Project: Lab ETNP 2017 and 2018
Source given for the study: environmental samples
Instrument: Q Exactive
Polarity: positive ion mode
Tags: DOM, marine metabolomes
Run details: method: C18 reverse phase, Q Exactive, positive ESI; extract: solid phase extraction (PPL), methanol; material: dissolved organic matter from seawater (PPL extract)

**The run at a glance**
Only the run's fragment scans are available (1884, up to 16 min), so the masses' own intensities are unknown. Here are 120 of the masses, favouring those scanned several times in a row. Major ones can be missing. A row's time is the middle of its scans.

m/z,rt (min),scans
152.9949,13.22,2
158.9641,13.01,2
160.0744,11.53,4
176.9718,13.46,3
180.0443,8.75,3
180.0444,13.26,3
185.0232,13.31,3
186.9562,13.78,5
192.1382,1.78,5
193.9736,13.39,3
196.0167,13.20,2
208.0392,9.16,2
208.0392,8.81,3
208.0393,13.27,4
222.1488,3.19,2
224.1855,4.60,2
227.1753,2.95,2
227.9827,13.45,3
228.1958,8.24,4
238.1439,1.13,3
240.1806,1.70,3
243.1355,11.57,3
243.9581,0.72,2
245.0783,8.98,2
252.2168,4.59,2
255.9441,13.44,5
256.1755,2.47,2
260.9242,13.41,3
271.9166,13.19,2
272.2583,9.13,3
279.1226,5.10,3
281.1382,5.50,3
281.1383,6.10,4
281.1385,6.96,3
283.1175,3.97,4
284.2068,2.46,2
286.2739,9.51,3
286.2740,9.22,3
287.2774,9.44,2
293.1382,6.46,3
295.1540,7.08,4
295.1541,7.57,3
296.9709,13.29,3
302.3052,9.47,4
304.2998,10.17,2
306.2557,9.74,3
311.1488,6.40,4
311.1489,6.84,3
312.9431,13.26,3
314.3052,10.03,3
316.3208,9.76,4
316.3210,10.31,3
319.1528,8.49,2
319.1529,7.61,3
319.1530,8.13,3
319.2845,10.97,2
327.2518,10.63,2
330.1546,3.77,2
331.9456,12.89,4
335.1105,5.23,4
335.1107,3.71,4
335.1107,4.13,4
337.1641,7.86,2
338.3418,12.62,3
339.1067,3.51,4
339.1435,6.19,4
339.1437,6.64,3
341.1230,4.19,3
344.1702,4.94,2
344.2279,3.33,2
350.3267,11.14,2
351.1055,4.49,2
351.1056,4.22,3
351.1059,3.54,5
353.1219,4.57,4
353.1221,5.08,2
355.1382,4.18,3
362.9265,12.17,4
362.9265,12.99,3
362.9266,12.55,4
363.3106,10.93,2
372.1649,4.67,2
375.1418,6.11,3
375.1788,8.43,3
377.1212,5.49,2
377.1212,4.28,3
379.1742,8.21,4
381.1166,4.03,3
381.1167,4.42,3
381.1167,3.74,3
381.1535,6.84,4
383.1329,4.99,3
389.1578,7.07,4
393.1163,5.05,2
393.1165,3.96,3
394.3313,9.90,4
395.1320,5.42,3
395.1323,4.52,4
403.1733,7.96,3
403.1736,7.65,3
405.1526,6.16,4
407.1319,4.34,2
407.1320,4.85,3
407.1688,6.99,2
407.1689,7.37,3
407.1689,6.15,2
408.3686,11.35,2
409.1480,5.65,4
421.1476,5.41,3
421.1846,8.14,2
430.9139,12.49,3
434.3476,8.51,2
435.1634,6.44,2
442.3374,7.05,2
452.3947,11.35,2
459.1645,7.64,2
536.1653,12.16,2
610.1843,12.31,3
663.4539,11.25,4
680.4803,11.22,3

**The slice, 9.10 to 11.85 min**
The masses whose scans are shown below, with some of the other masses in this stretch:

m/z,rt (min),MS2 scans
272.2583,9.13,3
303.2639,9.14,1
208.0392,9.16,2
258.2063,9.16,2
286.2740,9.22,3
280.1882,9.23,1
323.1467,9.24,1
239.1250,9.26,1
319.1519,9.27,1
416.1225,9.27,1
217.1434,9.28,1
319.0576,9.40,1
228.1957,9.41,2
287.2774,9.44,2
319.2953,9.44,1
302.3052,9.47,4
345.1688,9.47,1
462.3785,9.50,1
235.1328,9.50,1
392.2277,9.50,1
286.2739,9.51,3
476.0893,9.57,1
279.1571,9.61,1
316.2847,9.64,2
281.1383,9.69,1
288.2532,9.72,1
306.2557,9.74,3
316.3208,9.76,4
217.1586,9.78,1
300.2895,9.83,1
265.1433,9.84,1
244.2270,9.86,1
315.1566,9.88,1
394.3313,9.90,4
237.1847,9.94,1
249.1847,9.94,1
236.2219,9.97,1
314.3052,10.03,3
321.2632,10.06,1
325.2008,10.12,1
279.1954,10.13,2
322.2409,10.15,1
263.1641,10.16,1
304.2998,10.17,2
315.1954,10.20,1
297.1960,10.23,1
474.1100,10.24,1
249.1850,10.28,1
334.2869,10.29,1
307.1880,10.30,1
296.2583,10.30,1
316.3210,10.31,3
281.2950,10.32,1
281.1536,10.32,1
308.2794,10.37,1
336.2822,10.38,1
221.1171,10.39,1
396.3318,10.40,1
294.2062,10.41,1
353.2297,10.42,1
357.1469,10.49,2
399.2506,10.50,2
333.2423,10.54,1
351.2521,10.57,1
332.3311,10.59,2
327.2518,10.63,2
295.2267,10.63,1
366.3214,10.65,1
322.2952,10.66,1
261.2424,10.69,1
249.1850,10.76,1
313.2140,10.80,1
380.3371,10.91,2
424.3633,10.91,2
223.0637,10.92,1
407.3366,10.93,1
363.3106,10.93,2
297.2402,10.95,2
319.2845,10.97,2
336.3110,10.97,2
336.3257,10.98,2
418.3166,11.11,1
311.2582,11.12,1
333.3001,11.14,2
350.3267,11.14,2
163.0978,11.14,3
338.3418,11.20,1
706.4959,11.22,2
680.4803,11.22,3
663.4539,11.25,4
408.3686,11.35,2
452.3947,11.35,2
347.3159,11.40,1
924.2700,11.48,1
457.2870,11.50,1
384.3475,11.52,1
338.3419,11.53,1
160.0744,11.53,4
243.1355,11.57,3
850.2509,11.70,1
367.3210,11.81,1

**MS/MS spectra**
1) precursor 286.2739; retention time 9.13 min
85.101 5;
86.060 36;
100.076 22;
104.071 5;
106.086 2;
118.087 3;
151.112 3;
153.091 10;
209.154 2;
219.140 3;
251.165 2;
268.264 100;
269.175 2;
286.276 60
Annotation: Peaks explained: 268.264 C17H34NO+, 86.060 C4H8NO+. C17H36NO2+; most likely C17H35NO2 as [M+H]+. No structure assigned. Estimated probability 0.88.

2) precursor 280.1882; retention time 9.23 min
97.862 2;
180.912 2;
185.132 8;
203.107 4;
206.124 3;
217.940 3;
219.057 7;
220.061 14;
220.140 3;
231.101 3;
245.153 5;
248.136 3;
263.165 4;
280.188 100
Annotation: Composition C14H27NNaO3+; not identified further. Another ion of the same compound would help confirm this.

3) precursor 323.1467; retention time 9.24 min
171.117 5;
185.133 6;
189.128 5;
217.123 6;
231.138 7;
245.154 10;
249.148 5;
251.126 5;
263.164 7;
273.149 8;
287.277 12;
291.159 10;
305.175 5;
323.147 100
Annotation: C15H24NaO6+; most likely C15H24O6 as [M+Na]+. No structure assigned. This scan alone may not settle the call. Estimated probability 0.84.

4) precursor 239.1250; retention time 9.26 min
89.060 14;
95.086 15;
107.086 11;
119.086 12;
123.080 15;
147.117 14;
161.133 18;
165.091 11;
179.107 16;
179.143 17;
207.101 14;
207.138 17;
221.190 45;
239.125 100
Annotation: C11H20NaO4+; most likely C11H20O4 as [M+Na]+. No structure assigned. This scan alone may not settle the call. Estimated probability 0.87.

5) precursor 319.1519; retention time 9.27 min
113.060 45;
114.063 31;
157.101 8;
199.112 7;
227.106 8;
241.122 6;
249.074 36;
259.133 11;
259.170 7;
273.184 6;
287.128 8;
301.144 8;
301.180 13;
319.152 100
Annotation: Tentative composition C16H24NaO5+. This scan alone may not settle the call. Estimated probability 0.87.

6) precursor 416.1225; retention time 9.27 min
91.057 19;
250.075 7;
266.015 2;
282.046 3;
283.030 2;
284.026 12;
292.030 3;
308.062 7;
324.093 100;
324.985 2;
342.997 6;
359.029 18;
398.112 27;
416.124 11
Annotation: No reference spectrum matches. Formula candidates: C14H26NO11S+ 0.19. Mass differences fit H2O to 398.112.

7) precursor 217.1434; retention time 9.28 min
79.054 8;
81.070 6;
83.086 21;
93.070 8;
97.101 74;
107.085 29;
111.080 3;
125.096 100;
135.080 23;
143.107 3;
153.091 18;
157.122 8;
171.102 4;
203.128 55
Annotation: Elutes with scan 4, and together they fit one molecule, C11H20O4, as [M+Na]+ there and [M+H]+ here. Fragments: 203.128 C10H19O4+, 125.096 C8H13O+, 107.085 C8H11+, 97.101 C7H13+. [M+H]+ of C11H20O4, probably Dimethyl azelate, COC(=O)CCCCCCCC(=O)OC. Estimated probability 0.71. Likely class: Fatty Acyls.
Ranked candidates for C11H20O4 [M+H]+:
- Dimethyl azelate, COC(=O)CCCCCCCC(=O)OC: 71%
- 10-Methoxy-10-oxodecanoic acid, COC(=O)CCCCCCCCC(=O)O: 4%
- not listed: 25%

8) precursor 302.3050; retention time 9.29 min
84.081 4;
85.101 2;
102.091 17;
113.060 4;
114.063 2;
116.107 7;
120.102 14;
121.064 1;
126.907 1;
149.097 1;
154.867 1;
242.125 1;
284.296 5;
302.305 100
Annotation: Fragment formulas: 284.296 C18H38NO+, 85.101 C6H13+. Composition C18H40NO2+; not identified further. Estimated probability 1.00.

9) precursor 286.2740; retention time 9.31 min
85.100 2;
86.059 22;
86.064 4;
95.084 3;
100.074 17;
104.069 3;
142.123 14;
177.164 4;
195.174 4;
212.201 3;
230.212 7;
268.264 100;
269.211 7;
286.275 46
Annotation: Composition C17H36NO2+; not identified further. This scan alone may not settle the call. Estimated probability 0.97.

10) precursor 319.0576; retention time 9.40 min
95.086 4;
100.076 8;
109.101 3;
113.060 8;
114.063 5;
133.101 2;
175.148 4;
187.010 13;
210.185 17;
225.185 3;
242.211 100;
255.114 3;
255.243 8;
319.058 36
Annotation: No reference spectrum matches. No formula scored well. Small ions: 113.060 C6H9O2+, 100.076 C5H10NO+.

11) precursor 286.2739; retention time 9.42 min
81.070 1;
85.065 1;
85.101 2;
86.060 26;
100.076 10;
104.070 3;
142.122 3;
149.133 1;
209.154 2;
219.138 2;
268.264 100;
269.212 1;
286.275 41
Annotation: Fragment formulas: 268.264 C17H34NO+, 100.076 C5H10NO+, 86.060 C4H8NO+. C17H36NO2+; most likely C17H35NO2 as [M+H]+. No structure assigned. Estimated probability 0.88.

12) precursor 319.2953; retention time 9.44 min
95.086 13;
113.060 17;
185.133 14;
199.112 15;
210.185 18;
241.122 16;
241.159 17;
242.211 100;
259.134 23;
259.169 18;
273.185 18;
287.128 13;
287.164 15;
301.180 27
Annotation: Tentative composition C17H39N2O3+. Another ion of the same compound would help confirm this.

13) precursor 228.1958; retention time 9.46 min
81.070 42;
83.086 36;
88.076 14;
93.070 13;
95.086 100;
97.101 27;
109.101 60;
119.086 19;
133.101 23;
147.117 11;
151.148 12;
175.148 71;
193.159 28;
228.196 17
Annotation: Fragments: 175.148 C13H19+, 109.101 C8H13+, 95.086 C7H11+, 81.070 C6H9+. Composition C13H26NO2+; not identified further. Estimated probability 1.00. Likely class: Fatty Acyls.

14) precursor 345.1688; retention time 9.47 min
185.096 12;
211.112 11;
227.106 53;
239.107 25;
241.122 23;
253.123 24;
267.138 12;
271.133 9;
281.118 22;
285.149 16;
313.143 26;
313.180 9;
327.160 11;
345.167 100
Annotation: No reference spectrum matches. Formula candidates: C20H25O5+ 0.90. Under C20H25O5+: fragments: 313.143 C19H21O4+, 239.107 C16H15O2+, 227.106 C15H15O2+. Mass differences fit CH4O to 313.143, C2H4O2 to 285.149.

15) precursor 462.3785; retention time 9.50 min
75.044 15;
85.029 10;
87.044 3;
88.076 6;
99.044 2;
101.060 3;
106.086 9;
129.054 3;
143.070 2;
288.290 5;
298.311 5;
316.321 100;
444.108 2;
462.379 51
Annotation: Fragment formulas: 316.321 C19H42NO2+, 106.086 C4H12NO2+, 85.029 C4H5O2+, 75.044 C3H7O2+. C25H52NO6+; most likely C25H51NO6 as [M+H]+. No structure assigned. Estimated probability 0.74.
Ranked candidates for C25H51NO6 [M+H]+:
- CCCCCCCCCCCCCCCCOCC(CN)OC1OC(C)C(O)C(O)C1O: 35%
- not listed: 65%

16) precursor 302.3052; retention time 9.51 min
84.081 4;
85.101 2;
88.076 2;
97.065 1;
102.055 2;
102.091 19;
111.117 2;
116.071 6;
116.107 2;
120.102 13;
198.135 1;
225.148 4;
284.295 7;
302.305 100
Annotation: Fragment formulas: 284.295 C18H38NO+, 111.117 C8H15+, 97.065 C6H9O+, 85.101 C6H13+. Composition C18H40NO2+; not identified further. Estimated probability 1.00.

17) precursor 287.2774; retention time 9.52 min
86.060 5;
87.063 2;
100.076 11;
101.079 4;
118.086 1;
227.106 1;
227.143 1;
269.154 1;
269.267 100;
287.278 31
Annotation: Composition C17H36NO2+; not identified further. The selected precursor is its M+1 isotope peak.

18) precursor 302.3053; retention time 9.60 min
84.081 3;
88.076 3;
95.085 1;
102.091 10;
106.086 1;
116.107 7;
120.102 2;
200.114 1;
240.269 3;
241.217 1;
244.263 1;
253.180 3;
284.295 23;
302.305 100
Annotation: Fragments: 284.295 C18H38NO+, 240.269 C16H34N+. Composition C18H40NO2+; not identified further. Estimated probability 1.00. Likely class: Fatty Acyls.

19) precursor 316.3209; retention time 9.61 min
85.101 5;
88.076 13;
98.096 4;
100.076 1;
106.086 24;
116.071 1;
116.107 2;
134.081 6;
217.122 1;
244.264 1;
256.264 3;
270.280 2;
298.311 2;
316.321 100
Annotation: Peaks explained: 298.311 C19H40NO+, 270.280 C17H36NO+, 256.264 C16H34NO+, 85.101 C6H13+. Composition C19H42NO2+; not identified further. Estimated probability 1.00.

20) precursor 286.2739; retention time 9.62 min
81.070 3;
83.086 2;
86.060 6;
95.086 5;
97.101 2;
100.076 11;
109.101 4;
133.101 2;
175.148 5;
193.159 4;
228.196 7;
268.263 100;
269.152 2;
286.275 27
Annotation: Assigned ions: 268.263 C17H34NO+, 228.196 C13H26NO2+, 109.101 C8H13+, 100.076 C5H10NO+, 95.086 C7H11+, 86.060 C4H8NO+. Composition C17H36NO2+; not identified further. Estimated probability 1.00.

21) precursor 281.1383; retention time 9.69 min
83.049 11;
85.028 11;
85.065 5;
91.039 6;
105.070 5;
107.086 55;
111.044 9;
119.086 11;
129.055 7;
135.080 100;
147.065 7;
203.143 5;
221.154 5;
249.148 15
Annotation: Assigned product ions: 135.080 C9H11O+, 119.086 C9H11+, 111.044 C6H7O2+, 107.086 C8H11+, 85.028 C4H5O2+, 83.049 C5H7O+. Composition C15H21O5+; not identified further. Estimated probability 0.99.
Ranked candidates for C15H22O6 [M+H-H2O]+:
- Cc1ccc(C2OC(CO)C(O)C(C(O)CO)O2)cc1C: 9%
- Cc1ccc(C2OCC(O)C(C(O)C(O)CO)O2)c(C)c1: 5%
- not listed: 86%

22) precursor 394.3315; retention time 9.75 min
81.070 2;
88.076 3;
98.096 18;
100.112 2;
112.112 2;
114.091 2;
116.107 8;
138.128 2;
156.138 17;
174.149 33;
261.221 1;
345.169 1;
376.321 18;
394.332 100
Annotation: Assigned product ions: 376.321 C24H42NO2+, 174.149 C9H20NO2+, 98.096 C6H12N+. C24H44NO3+; most likely C24H43NO3 as [M+H]+. No structure assigned. Estimated probability 0.90.

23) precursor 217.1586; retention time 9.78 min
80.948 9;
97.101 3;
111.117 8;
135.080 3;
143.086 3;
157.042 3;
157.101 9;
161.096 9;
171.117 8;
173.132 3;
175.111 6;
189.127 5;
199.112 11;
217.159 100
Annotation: Assigned ions: 161.096 C11H13O+, 157.101 C12H13+. Composition C15H21O+; not identified further. Estimated probability 0.96.

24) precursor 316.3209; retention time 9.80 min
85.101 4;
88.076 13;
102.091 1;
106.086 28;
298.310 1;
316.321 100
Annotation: Composition C19H42NO2+; not identified further. Estimated probability 1.00.

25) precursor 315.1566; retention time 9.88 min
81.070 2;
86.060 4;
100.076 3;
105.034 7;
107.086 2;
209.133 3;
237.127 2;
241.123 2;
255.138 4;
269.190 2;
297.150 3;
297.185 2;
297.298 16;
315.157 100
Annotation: Composition C17H24NaO4+; not identified further. Another ion of the same compound would help confirm this.

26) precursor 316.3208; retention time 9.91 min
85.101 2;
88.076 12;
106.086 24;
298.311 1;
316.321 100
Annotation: Assigned ions: 298.311 C19H40NO+, 85.101 C6H13+. Composition C19H42NO2+; not identified further. Estimated probability 1.00.

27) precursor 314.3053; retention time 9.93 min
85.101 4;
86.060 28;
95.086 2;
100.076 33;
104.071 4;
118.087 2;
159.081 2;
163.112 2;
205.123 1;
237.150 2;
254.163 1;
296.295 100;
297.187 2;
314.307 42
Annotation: Peaks explained: 296.295 C19H38NO+, 104.071 C4H10NO2+, 100.076 C5H10NO+, 86.060 C4H8NO+. C19H40NO2+; most likely C19H39NO2 as [M+H]+. No structure assigned. Estimated probability 0.87.

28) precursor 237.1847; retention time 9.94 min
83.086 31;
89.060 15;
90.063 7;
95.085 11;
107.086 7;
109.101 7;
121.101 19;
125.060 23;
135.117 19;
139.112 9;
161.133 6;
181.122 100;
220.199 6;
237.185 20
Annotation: Peaks explained: 181.122 C11H17O2+, 125.060 C7H9O2+, 83.086 C6H11+. C15H25O2+; most likely C15H24O2 as [M+H]+. No structure assigned. Estimated probability 0.96.

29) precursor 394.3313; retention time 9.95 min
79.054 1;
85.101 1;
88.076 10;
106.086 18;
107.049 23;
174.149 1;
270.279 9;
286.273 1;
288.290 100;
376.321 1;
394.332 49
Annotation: Tentative composition C24H44NO3+. Estimated probability 0.80.

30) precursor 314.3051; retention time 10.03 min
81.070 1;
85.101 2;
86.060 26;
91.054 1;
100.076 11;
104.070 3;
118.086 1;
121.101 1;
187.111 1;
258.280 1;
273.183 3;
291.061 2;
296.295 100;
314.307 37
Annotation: Peaks explained: 296.295 C19H38NO+, 100.076 C5H10NO+, 86.060 C4H8NO+. C19H40NO2+; most likely C19H39NO2 as [M+H]+. No structure assigned. Estimated probability 0.88.

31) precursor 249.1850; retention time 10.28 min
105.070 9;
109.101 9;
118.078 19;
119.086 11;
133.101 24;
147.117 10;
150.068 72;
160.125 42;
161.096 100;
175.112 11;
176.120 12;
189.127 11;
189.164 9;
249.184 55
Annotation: Peaks explained: 161.096 C11H13O+, 133.101 C10H13+. Composition C16H25O2+; not identified further. Estimated probability 0.96.

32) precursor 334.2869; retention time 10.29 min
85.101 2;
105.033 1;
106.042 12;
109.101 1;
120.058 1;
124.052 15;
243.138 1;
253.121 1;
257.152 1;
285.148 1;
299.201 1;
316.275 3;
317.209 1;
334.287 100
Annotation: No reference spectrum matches. Formula candidates: C18H41NO2P+ 0.19. Mass differences fit H2O to 316.275. Small ions: 85.101 C6H13+.

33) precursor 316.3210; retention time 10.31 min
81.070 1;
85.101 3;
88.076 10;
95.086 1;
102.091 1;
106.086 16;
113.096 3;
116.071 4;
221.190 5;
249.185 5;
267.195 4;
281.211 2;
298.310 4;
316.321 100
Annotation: Fragment formulas: 298.310 C19H40NO+, 113.096 C7H13O+, 106.086 C4H12NO2+, 88.076 C4H10NO+, 85.101 C6H13+, 81.070 C6H9+. Composition C19H42NO2+; not identified further. Estimated probability 0.96.

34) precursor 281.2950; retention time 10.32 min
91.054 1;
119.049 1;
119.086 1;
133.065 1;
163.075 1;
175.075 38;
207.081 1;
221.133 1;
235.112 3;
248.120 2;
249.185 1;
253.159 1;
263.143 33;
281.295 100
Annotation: Tentative composition C18H37N2+. Another ion of the same compound would help confirm this.

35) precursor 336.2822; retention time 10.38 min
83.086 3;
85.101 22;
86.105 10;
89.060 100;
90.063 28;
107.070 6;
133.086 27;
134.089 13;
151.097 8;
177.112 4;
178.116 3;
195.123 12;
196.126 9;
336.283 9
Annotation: C18H39O5+; most likely C18H38O5 as [M+H]+. No structure assigned. Estimated probability 0.89. Likely class: Organooxygen compounds. The selected precursor is its M+1 isotope peak.

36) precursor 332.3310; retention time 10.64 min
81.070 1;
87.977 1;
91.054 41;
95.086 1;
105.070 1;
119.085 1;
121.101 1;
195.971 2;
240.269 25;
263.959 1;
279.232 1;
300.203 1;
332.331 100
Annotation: Fragment formulas: 240.269 C16H34N+, 91.054 C7H7+. Composition C23H42N+; not identified further. Estimated probability 1.00. Likely class: Benzene and substituted derivatives.

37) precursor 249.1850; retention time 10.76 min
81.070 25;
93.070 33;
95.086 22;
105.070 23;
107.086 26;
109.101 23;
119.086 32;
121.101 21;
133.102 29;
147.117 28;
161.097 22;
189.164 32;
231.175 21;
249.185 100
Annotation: Fragment formulas: 189.164 C14H21+, 119.086 C9H11+, 93.070 C7H9+. Composition C16H25O2+; not identified further. Estimated probability 1.00.

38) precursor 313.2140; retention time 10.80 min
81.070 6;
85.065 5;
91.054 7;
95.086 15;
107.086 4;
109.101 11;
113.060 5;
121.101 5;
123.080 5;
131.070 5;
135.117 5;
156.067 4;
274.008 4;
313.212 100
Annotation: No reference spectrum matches. Formula candidates: C19H30NaO2+ 0.11. Small ions: 109.101 C8H13+, 95.086 C7H11+, 91.054 C7H7+, 85.065 C5H9O+, 81.070 C6H9+.

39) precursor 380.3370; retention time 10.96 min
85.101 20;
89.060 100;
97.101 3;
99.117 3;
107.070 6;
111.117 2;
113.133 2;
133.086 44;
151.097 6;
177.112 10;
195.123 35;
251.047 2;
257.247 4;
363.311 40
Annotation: Likely 3,6,9,12-Tetraoxatetracosan-1-ol, CCCCCCCCCCCCOCCOCCOCCOCCO or a close isomer (C20H42O5, [M+NH4]+). Estimated probability 0.83. Likely class: Organooxygen compounds.

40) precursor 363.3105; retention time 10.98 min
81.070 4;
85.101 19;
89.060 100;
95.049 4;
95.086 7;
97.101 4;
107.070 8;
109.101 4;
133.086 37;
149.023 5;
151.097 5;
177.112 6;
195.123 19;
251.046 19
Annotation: Appears at about the same time as scan 39, and the two masses fit one molecule, C20H42O5, as [M+NH4]+ there and [M+H]+ here. So this ion is probably C20H43O5+.

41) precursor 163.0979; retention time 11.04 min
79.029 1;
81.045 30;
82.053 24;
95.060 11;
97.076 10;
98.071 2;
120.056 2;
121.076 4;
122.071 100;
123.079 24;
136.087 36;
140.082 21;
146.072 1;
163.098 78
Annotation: Peaks explained: 136.087 C7H10N3+, 122.071 C6H8N3+. Composition C8H11N4+; not identified further. Estimated probability 1.00.

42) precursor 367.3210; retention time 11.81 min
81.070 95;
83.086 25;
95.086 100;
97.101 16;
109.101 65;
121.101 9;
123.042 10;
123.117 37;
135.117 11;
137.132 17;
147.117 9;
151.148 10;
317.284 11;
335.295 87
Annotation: Fragments: 335.295 C22H39O2+, 95.086 C7H11+, 81.070 C6H9+. A weak lead: FA 22:2;O methyl ester, C23H42O3, [M+H]+. Estimated probability 0.55.

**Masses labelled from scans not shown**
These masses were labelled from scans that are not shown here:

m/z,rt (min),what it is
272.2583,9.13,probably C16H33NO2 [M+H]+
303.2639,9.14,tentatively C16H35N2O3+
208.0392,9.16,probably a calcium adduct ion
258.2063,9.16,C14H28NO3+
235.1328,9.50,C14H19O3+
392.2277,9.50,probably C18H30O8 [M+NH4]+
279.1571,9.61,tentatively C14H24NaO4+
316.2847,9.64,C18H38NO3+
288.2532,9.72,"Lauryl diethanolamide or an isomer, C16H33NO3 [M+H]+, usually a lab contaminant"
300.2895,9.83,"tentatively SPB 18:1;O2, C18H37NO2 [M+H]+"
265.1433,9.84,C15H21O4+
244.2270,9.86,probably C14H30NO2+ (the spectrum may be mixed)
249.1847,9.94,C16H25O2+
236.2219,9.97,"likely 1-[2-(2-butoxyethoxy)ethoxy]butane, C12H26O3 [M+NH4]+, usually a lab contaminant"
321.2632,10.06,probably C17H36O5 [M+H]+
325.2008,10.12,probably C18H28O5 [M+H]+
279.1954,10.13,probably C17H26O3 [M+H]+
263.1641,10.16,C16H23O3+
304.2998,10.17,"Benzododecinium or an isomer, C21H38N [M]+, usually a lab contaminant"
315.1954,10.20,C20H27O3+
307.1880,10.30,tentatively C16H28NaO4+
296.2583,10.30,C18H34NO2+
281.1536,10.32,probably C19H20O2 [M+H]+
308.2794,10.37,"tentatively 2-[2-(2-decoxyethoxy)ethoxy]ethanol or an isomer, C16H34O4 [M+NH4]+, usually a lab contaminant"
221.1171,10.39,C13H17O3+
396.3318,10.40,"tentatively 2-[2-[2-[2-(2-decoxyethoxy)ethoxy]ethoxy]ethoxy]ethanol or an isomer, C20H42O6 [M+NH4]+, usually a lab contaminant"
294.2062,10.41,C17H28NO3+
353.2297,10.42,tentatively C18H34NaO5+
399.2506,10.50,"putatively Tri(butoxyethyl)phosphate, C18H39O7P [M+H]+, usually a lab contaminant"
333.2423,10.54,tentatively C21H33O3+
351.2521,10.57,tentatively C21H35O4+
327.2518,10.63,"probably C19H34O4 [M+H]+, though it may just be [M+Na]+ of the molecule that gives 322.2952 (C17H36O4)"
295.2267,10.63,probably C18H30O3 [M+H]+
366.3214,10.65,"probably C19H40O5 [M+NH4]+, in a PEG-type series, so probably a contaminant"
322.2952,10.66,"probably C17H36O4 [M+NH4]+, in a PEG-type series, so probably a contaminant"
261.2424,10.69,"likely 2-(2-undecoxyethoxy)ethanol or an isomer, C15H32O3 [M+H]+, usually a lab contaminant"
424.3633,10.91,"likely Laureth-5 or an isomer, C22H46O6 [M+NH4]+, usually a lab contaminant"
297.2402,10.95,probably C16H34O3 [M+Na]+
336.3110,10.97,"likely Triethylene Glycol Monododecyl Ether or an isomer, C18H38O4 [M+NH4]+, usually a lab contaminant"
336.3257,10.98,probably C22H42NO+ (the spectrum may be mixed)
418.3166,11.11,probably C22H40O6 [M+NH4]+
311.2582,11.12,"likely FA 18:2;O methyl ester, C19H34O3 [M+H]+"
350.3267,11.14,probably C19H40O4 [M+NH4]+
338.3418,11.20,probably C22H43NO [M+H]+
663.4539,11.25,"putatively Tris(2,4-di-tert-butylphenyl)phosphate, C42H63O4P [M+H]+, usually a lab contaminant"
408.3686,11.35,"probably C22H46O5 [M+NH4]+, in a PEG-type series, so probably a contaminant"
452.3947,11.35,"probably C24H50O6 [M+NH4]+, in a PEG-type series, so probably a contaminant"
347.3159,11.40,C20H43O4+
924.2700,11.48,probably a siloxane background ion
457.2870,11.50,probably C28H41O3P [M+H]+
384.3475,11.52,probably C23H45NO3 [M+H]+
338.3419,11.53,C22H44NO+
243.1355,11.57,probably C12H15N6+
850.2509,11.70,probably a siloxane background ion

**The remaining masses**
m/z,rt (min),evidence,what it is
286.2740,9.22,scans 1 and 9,probably C17H35NO2 [M+H]+
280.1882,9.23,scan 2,probably C14H27NNaO3+
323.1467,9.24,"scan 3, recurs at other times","probably C15H24O6 [M+Na]+ (perhaps background, or a peak's tail)"
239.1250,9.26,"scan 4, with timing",probably [M+Na]+ of the molecule that gives 217.1434 (likely Dimethyl azelate)
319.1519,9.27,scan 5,tentatively C16H24NaO5+
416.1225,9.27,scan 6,unassigned
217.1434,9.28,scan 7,"likely Dimethyl azelate, C11H20O4 [M+H]+"
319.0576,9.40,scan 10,unassigned
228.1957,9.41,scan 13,C13H26NO2+
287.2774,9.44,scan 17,perhaps an isotope peak of C17H36NO2+
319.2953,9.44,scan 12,tentatively C17H39N2O3+
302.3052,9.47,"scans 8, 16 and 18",C18H40NO2+
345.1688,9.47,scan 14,unassigned
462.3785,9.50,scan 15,probably C25H51NO6 [M+H]+
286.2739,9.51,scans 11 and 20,probably C17H35NO2 [M+H]+
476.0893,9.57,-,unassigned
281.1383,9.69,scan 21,C15H21O5+
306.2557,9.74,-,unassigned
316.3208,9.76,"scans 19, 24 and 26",C19H42NO2+
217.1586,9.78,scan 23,C15H21O+
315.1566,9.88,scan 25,probably C17H24NaO4+
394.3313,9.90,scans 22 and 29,probably C24H43NO3 [M+H]+
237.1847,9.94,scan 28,probably C15H24O2 [M+H]+
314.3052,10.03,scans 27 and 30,probably C19H39NO2 [M+H]+
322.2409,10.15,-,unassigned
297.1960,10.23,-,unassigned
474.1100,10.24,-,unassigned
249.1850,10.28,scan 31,C16H25O2+
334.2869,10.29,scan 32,unassigned
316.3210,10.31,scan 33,C19H42NO2+
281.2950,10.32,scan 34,tentatively C18H37N2+
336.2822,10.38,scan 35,perhaps an isotope peak of C18H39O5+
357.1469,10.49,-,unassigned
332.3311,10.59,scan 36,C23H42N+
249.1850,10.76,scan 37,C16H25O2+
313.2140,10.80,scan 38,unassigned
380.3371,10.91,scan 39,"likely 3,6,9,12-Tetraoxatetracosan-1-ol or an isomer, C20H42O5 [M+NH4]+, usually a lab contaminant"
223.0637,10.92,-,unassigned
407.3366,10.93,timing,"probably [M+H]+ of the molecule that gives 424.3633 (likely Laureth-5 or an isomer), usually a lab contaminant"
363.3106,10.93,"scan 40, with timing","probably [M+H]+ of the molecule that gives 380.3371 (likely 3,6,9,12-Tetraoxatetracosan-1-ol or an isomer), usually a lab contaminant"
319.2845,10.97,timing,"probably [M+H]+ of the molecule that gives 336.3110 (likely Triethylene Glycol Monododecyl Ether or an isomer), usually a lab contaminant"
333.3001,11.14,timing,probably [M+H]+ of the molecule that gives 350.3267 (C19H40O4)
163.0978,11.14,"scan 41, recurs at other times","C8H11N4+ (perhaps background, or a peak's tail)"
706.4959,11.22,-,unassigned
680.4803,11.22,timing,"probably [M+NH4]+ of the molecule that gives 663.4539 (putatively Tris(2,4-di-tert-butylphenyl)phosphate), usually a lab contaminant"
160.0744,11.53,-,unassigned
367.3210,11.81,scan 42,"tentatively FA 22:2;O methyl ester, C23H42O3 [M+H]+"

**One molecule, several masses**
- At 9.28 min, 2 masses probably come from one molecule, likely Dimethyl azelate (C11H20O4): 217.1434 [M+H]+ and 239.1250 [M+Na]+.
- At 10.91 min, 2 masses probably come from one molecule, likely 3,6,9,12-Tetraoxatetracosan-1-ol or an isomer (C20H42O5), usually a lab contaminant: 380.3371 [M+NH4]+ and 363.3106 [M+H]+.
- At 10.91 min, 2 masses probably come from one molecule, likely Laureth-5 or an isomer (C22H46O6), usually a lab contaminant: 424.3633 [M+NH4]+ and 407.3366 [M+H]+.
- At 10.97 min, 2 masses probably come from one molecule, likely Triethylene Glycol Monododecyl Ether or an isomer (C18H38O4), usually a lab contaminant: 336.3110 [M+NH4]+ and 319.2845 [M+H]+.
- At 11.14 min, 2 masses probably come from one molecule, C19H40O4: 350.3267 [M+NH4]+ and 333.3001 [M+H]+.
- At 11.25 min, 2 masses probably come from one molecule, putatively Tris(2,4-di-tert-butylphenyl)phosphate (C42H63O4P), usually a lab contaminant: 663.4539 [M+H]+ and 680.4803 [M+NH4]+.